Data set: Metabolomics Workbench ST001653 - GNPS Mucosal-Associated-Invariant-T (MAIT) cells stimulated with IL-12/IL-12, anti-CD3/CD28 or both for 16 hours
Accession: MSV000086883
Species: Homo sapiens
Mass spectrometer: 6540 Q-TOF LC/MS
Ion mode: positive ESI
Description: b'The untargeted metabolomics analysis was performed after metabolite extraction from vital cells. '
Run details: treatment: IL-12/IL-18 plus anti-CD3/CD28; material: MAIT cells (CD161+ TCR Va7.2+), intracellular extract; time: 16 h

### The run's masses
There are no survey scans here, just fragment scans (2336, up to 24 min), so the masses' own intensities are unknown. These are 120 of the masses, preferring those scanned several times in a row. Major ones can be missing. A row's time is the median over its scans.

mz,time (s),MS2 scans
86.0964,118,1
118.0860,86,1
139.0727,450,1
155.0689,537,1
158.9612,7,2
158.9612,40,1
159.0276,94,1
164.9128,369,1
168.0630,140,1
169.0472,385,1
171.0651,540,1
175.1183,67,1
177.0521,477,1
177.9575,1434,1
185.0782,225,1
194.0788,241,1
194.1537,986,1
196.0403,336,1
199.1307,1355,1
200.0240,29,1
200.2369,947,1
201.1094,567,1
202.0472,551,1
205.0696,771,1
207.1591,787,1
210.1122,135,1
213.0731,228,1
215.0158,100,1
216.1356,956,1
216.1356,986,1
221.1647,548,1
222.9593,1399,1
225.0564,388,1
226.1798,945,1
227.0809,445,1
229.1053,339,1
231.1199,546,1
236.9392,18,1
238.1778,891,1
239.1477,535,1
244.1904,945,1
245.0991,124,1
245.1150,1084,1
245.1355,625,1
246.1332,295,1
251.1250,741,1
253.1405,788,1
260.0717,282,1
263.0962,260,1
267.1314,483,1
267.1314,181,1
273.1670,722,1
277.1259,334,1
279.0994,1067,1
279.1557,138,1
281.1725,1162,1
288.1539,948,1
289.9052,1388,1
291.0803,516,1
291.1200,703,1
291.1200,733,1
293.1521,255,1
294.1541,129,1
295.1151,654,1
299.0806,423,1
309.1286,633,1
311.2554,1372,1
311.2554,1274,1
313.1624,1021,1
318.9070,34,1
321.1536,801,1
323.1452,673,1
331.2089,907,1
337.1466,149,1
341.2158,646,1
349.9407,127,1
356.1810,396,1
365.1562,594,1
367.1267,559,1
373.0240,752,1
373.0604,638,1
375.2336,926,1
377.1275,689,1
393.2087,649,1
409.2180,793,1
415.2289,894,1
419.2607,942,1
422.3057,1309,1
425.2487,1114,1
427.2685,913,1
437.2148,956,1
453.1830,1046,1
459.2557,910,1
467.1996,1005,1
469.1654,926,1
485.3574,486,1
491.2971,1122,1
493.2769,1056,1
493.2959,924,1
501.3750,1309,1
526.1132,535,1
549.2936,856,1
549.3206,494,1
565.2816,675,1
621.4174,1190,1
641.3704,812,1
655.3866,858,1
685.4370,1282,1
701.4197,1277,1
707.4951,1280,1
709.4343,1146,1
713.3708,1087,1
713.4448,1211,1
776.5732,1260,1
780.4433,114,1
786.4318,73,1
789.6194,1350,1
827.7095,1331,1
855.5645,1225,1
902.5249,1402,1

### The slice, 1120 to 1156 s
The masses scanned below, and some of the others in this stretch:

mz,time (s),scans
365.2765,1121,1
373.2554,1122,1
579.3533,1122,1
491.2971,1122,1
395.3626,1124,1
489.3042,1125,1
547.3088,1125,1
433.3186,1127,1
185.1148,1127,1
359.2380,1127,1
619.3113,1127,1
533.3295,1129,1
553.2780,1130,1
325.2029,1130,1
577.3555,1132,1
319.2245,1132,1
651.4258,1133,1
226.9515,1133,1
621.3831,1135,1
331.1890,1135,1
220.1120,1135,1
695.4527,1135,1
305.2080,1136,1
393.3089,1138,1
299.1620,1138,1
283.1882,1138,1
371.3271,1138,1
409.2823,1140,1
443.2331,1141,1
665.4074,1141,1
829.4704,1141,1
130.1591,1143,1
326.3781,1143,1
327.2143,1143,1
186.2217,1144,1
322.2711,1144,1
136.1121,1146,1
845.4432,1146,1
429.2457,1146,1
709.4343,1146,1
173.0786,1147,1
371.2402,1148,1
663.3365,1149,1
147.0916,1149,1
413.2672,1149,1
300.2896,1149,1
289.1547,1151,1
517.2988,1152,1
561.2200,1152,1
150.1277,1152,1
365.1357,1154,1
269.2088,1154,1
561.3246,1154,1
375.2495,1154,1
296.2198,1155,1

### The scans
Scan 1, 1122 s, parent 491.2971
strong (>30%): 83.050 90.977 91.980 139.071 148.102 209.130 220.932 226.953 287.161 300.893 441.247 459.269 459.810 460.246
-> By mass alone: 83.050 C5H7O+.

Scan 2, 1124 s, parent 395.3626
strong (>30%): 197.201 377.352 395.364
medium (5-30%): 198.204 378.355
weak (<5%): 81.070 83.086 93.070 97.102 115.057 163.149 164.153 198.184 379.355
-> Composition C24H47N2O2+; not identified further. (p = 0.99).
Fragment ions: 83.086 = C6H11+ | 97.102 = C7H13+ | 163.149 = C12H19+ | 197.201 = C12H25N2+ | 377.352 = C24H45N2O+ | 395.364 = precursor

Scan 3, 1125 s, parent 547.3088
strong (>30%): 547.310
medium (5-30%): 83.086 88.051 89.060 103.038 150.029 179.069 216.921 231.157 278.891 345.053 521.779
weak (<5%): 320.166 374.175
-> By mass alone: 150.029 C6H4N3O2+, 89.060 C4H9O2+, 83.086 C6H11+.

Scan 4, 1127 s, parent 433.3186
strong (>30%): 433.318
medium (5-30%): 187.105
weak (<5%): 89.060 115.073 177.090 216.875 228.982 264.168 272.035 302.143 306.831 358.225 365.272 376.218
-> Composition C24H46KN2O2+; not identified further. Another ion of the same compound would help confirm this.

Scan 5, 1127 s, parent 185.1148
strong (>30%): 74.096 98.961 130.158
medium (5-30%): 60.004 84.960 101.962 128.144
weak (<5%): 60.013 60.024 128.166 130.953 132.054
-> By mass alone: 74.096 C4H12N+.

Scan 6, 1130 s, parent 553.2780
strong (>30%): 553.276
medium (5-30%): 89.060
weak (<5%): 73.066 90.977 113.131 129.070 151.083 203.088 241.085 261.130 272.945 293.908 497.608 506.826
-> By mass alone: 129.070 C10H9+, 89.060 C4H9O2+.

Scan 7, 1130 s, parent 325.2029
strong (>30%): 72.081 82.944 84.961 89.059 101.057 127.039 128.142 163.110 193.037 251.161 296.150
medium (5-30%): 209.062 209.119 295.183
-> By mass alone: 89.059 C4H9O2+, 72.081 C4H10N+.

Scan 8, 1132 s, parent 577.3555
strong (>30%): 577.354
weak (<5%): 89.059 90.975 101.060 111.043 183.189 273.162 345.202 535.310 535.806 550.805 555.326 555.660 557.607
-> Mass differences fit C3H6 to 535.310. By mass alone: 89.059 C4H9O2+.

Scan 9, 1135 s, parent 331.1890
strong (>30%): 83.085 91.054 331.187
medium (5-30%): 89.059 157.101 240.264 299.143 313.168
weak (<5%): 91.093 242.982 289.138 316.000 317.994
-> Candidate ion formulas, none certain: C20H27O4+, score 0.40. By mass alone: 157.101 C12H13+, 91.054 C7H7+, 89.059 C4H9O2+, 83.085 C6H11+.

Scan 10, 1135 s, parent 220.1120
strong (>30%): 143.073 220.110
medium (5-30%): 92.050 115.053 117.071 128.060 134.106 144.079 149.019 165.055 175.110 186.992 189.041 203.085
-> Tentatively N-Phenyl-2-naphthylamine, c1ccc(Nc2ccc3ccccc3c2)cc1 or a related isomer (C16H13N, [M+H]+). (p = 0.63). Likely class: Naphthalenes.
Fragment ions: 92.050 = C6H6N+ | 115.053 = C9H7+ | 143.073 = C10H9N+• | 203.085 = C16H11+ | 220.110 = precursor
Chance of each structure for C16H13N [M+H]+: N-Phenyl-2-naphthylamine, c1ccc(Nc2ccc3ccccc3c2)cc1 0.43 | N-Phenyl-1-naphthylamine, c1ccc(Nc2cccc3ccccc23)cc1 0.42 | something else 0.15

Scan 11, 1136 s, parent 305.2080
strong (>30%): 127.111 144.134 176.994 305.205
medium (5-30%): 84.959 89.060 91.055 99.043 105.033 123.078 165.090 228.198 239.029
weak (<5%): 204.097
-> By mass alone: 91.055 C7H7+, 89.060 C4H9O2+.

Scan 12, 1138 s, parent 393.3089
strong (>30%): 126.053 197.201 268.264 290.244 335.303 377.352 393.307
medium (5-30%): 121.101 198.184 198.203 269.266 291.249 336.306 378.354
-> Best ion formula, uncertain: C21H42N2NaO3+. This scan alone may not settle the call. (p = 0.66).
Fragment ions: 121.101 = C9H13+ | 126.053 = C4H9NNaO2+ | 197.201 = C12H25N2+ | 198.184 = C12H24NO+ | 268.264 = C17H34NO+ | 290.244 = C17H33NNaO+ | 335.303 = C19H40N2NaO+ | 393.307 = precursor

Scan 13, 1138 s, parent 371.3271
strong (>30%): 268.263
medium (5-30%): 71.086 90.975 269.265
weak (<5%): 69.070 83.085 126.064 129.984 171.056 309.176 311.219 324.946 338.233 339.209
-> Composition C21H43N2O3+; not identified further. (p = 0.99).
Fragment ions: 71.086 = C5H11+ | 83.085 = C6H11+ | 268.263 = C17H34NO+

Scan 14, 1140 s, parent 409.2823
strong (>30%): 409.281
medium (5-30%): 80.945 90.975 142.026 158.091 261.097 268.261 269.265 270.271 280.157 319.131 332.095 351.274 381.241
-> Best ion formula, uncertain: C21H42KN2O3+. Another ion of the same compound would help confirm this.

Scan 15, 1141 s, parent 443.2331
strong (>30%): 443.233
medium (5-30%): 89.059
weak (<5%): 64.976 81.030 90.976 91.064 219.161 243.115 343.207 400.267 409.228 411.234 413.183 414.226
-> Composition C28H31N2O3+; not identified further.

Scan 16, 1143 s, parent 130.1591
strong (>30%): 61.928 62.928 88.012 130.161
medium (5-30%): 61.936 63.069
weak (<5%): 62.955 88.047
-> Best ion formula, uncertain: C8H20N+. Some main peaks are unassigned, so the spectrum may be mixed.

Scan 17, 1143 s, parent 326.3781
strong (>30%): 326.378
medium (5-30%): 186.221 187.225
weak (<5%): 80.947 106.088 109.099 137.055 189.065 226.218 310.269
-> Composition C22H48N+; not identified further. This scan alone may not settle the call.

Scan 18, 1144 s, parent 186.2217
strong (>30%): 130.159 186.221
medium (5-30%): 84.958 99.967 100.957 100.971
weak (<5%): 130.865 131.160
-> Composition C12H28N+; not identified further. (p = 1.00).
Fragment ions: 130.159 = C8H20N+ | 186.221 = precursor

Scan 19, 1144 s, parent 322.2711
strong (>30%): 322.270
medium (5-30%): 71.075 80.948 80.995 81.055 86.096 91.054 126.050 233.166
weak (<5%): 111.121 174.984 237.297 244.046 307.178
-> Composition C18H37NNaO2+; not identified further. Another ion of the same compound would help confirm this.

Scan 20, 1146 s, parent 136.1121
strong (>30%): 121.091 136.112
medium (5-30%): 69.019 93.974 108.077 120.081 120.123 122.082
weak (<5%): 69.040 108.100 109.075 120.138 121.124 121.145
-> Best ion formula, uncertain: C9H14N+.

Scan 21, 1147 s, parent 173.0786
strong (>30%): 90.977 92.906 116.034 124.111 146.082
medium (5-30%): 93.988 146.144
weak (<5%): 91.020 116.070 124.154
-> By mass alone: 116.034 C4H6NO3+.

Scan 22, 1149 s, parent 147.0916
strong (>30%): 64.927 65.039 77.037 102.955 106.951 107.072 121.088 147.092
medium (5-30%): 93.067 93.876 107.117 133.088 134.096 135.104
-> Best ion formula, uncertain: C9H11N2+. This scan alone may not settle the call.

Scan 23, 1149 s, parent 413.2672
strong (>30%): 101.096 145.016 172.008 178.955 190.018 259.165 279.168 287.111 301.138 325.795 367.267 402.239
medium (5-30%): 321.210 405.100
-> Composition C24H38NaO4+; not identified further. This scan alone may not settle the call.

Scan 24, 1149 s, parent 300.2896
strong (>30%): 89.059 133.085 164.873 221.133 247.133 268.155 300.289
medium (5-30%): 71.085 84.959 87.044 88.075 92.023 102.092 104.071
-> C18H38NO2+; most likely C18H37NO2 as [M+H]+. No structure assigned. Some main peaks are unassigned, so the spectrum may be mixed.

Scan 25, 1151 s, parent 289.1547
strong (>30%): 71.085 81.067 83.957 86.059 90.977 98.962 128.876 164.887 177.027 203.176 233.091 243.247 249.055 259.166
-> Best ion formula, uncertain: C12H27NaO4P+. This scan alone may not settle the call. Some main peaks are unassigned, so the spectrum may be mixed.

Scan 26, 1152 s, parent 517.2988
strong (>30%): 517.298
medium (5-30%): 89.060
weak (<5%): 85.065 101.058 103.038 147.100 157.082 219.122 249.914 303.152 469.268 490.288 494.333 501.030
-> Mass differences fit HCN to 490.288. By mass alone: 89.060 C4H9O2+.

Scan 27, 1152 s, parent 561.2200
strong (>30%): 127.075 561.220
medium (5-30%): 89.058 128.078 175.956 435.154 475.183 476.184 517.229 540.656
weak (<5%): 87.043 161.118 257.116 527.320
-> Mass differences fit CO2 to 517.229. By mass alone: 161.118 C8H17O3+, 87.043 C4H7O2+.

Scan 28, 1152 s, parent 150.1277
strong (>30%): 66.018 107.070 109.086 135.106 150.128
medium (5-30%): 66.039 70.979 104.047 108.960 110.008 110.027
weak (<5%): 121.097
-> Best ion formula, uncertain: C10H16N+. Some main peaks are unassigned, so the spectrum may be mixed.

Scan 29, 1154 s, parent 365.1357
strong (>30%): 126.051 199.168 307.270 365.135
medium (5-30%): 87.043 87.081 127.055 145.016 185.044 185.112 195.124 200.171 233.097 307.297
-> By mass alone: 87.081 C5H11O+, 87.043 C4H7O2+.

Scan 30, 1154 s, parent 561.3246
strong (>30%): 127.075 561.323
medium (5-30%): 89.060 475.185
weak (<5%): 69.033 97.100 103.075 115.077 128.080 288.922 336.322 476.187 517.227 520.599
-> Candidate ion formulas, none certain: C28H49O11+, score 0.09. By mass alone: 89.060 C4H9O2+.

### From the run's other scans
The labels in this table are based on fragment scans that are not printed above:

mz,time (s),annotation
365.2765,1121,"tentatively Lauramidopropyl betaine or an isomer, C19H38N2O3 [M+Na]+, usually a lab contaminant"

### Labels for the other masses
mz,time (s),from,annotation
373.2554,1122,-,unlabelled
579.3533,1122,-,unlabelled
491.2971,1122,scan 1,unlabelled
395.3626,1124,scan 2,C24H47N2O2+
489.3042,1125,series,"probably an ethoxylated polymer, in a series with steps of C2H4O"
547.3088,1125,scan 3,unlabelled
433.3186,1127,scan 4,probably C24H46KN2O2+
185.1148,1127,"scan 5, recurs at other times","unlabelled (perhaps background, or a peak's tail)"
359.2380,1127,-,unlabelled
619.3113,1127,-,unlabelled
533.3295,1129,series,"probably an ethoxylated polymer, in a series with steps of C2H4O"
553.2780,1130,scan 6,unlabelled
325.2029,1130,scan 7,unlabelled
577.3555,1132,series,"probably an ethoxylated polymer, in a series with steps of C2H4O"
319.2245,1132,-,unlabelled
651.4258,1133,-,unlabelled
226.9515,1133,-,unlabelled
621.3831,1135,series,"probably an ethoxylated polymer, in a series with steps of C2H4O"
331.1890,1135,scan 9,unlabelled
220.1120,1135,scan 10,"tentatively N-Phenyl-2-naphthylamine or an isomer, C16H13N [M+H]+, usually a lab contaminant"
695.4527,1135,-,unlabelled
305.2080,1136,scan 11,unlabelled
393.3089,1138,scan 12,tentatively C21H42N2NaO3+
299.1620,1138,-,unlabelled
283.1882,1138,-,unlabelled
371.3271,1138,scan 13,C21H43N2O3+
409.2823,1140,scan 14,tentatively C21H42KN2O3+
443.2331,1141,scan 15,probably C28H31N2O3+
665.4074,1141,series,"probably an ethoxylated polymer, in a series with steps of C2H4O"
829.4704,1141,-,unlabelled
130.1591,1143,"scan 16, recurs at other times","tentatively C8H20N+ (the spectrum may be mixed) (perhaps background, or a peak's tail)"
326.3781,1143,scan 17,probably C22H48N+
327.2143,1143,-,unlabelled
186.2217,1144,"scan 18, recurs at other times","C12H28N+ (perhaps background, or a peak's tail)"
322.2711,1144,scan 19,probably C18H37NNaO2+
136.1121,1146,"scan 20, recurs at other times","tentatively C9H14N+ (perhaps background, or a peak's tail)"
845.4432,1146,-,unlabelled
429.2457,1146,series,"probably an ethoxylated polymer, in a series with steps of C2H4O"
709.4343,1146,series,"probably an ethoxylated polymer, in a series with steps of C2H4O"
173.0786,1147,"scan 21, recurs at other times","unlabelled (perhaps background, or a peak's tail)"
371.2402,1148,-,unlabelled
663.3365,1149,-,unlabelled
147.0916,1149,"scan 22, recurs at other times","tentatively C9H11N2+ (perhaps background, or a peak's tail)"
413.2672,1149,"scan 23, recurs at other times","probably C24H38NaO4+ (perhaps background, or a peak's tail)"
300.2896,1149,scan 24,probably C18H37NO2 [M+H]+ (the spectrum may be mixed)
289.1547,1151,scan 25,tentatively C12H27NaO4P+ (the spectrum may be mixed)
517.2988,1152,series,"probably an ethoxylated polymer, in a series with steps of C2H4O"
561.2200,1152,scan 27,unlabelled
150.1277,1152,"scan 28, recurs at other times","tentatively C10H16N+ (the spectrum may be mixed) (perhaps background, or a peak's tail)"
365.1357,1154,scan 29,unlabelled
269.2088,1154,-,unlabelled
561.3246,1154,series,"probably an ethoxylated polymer, in a series with steps of C2H4O"
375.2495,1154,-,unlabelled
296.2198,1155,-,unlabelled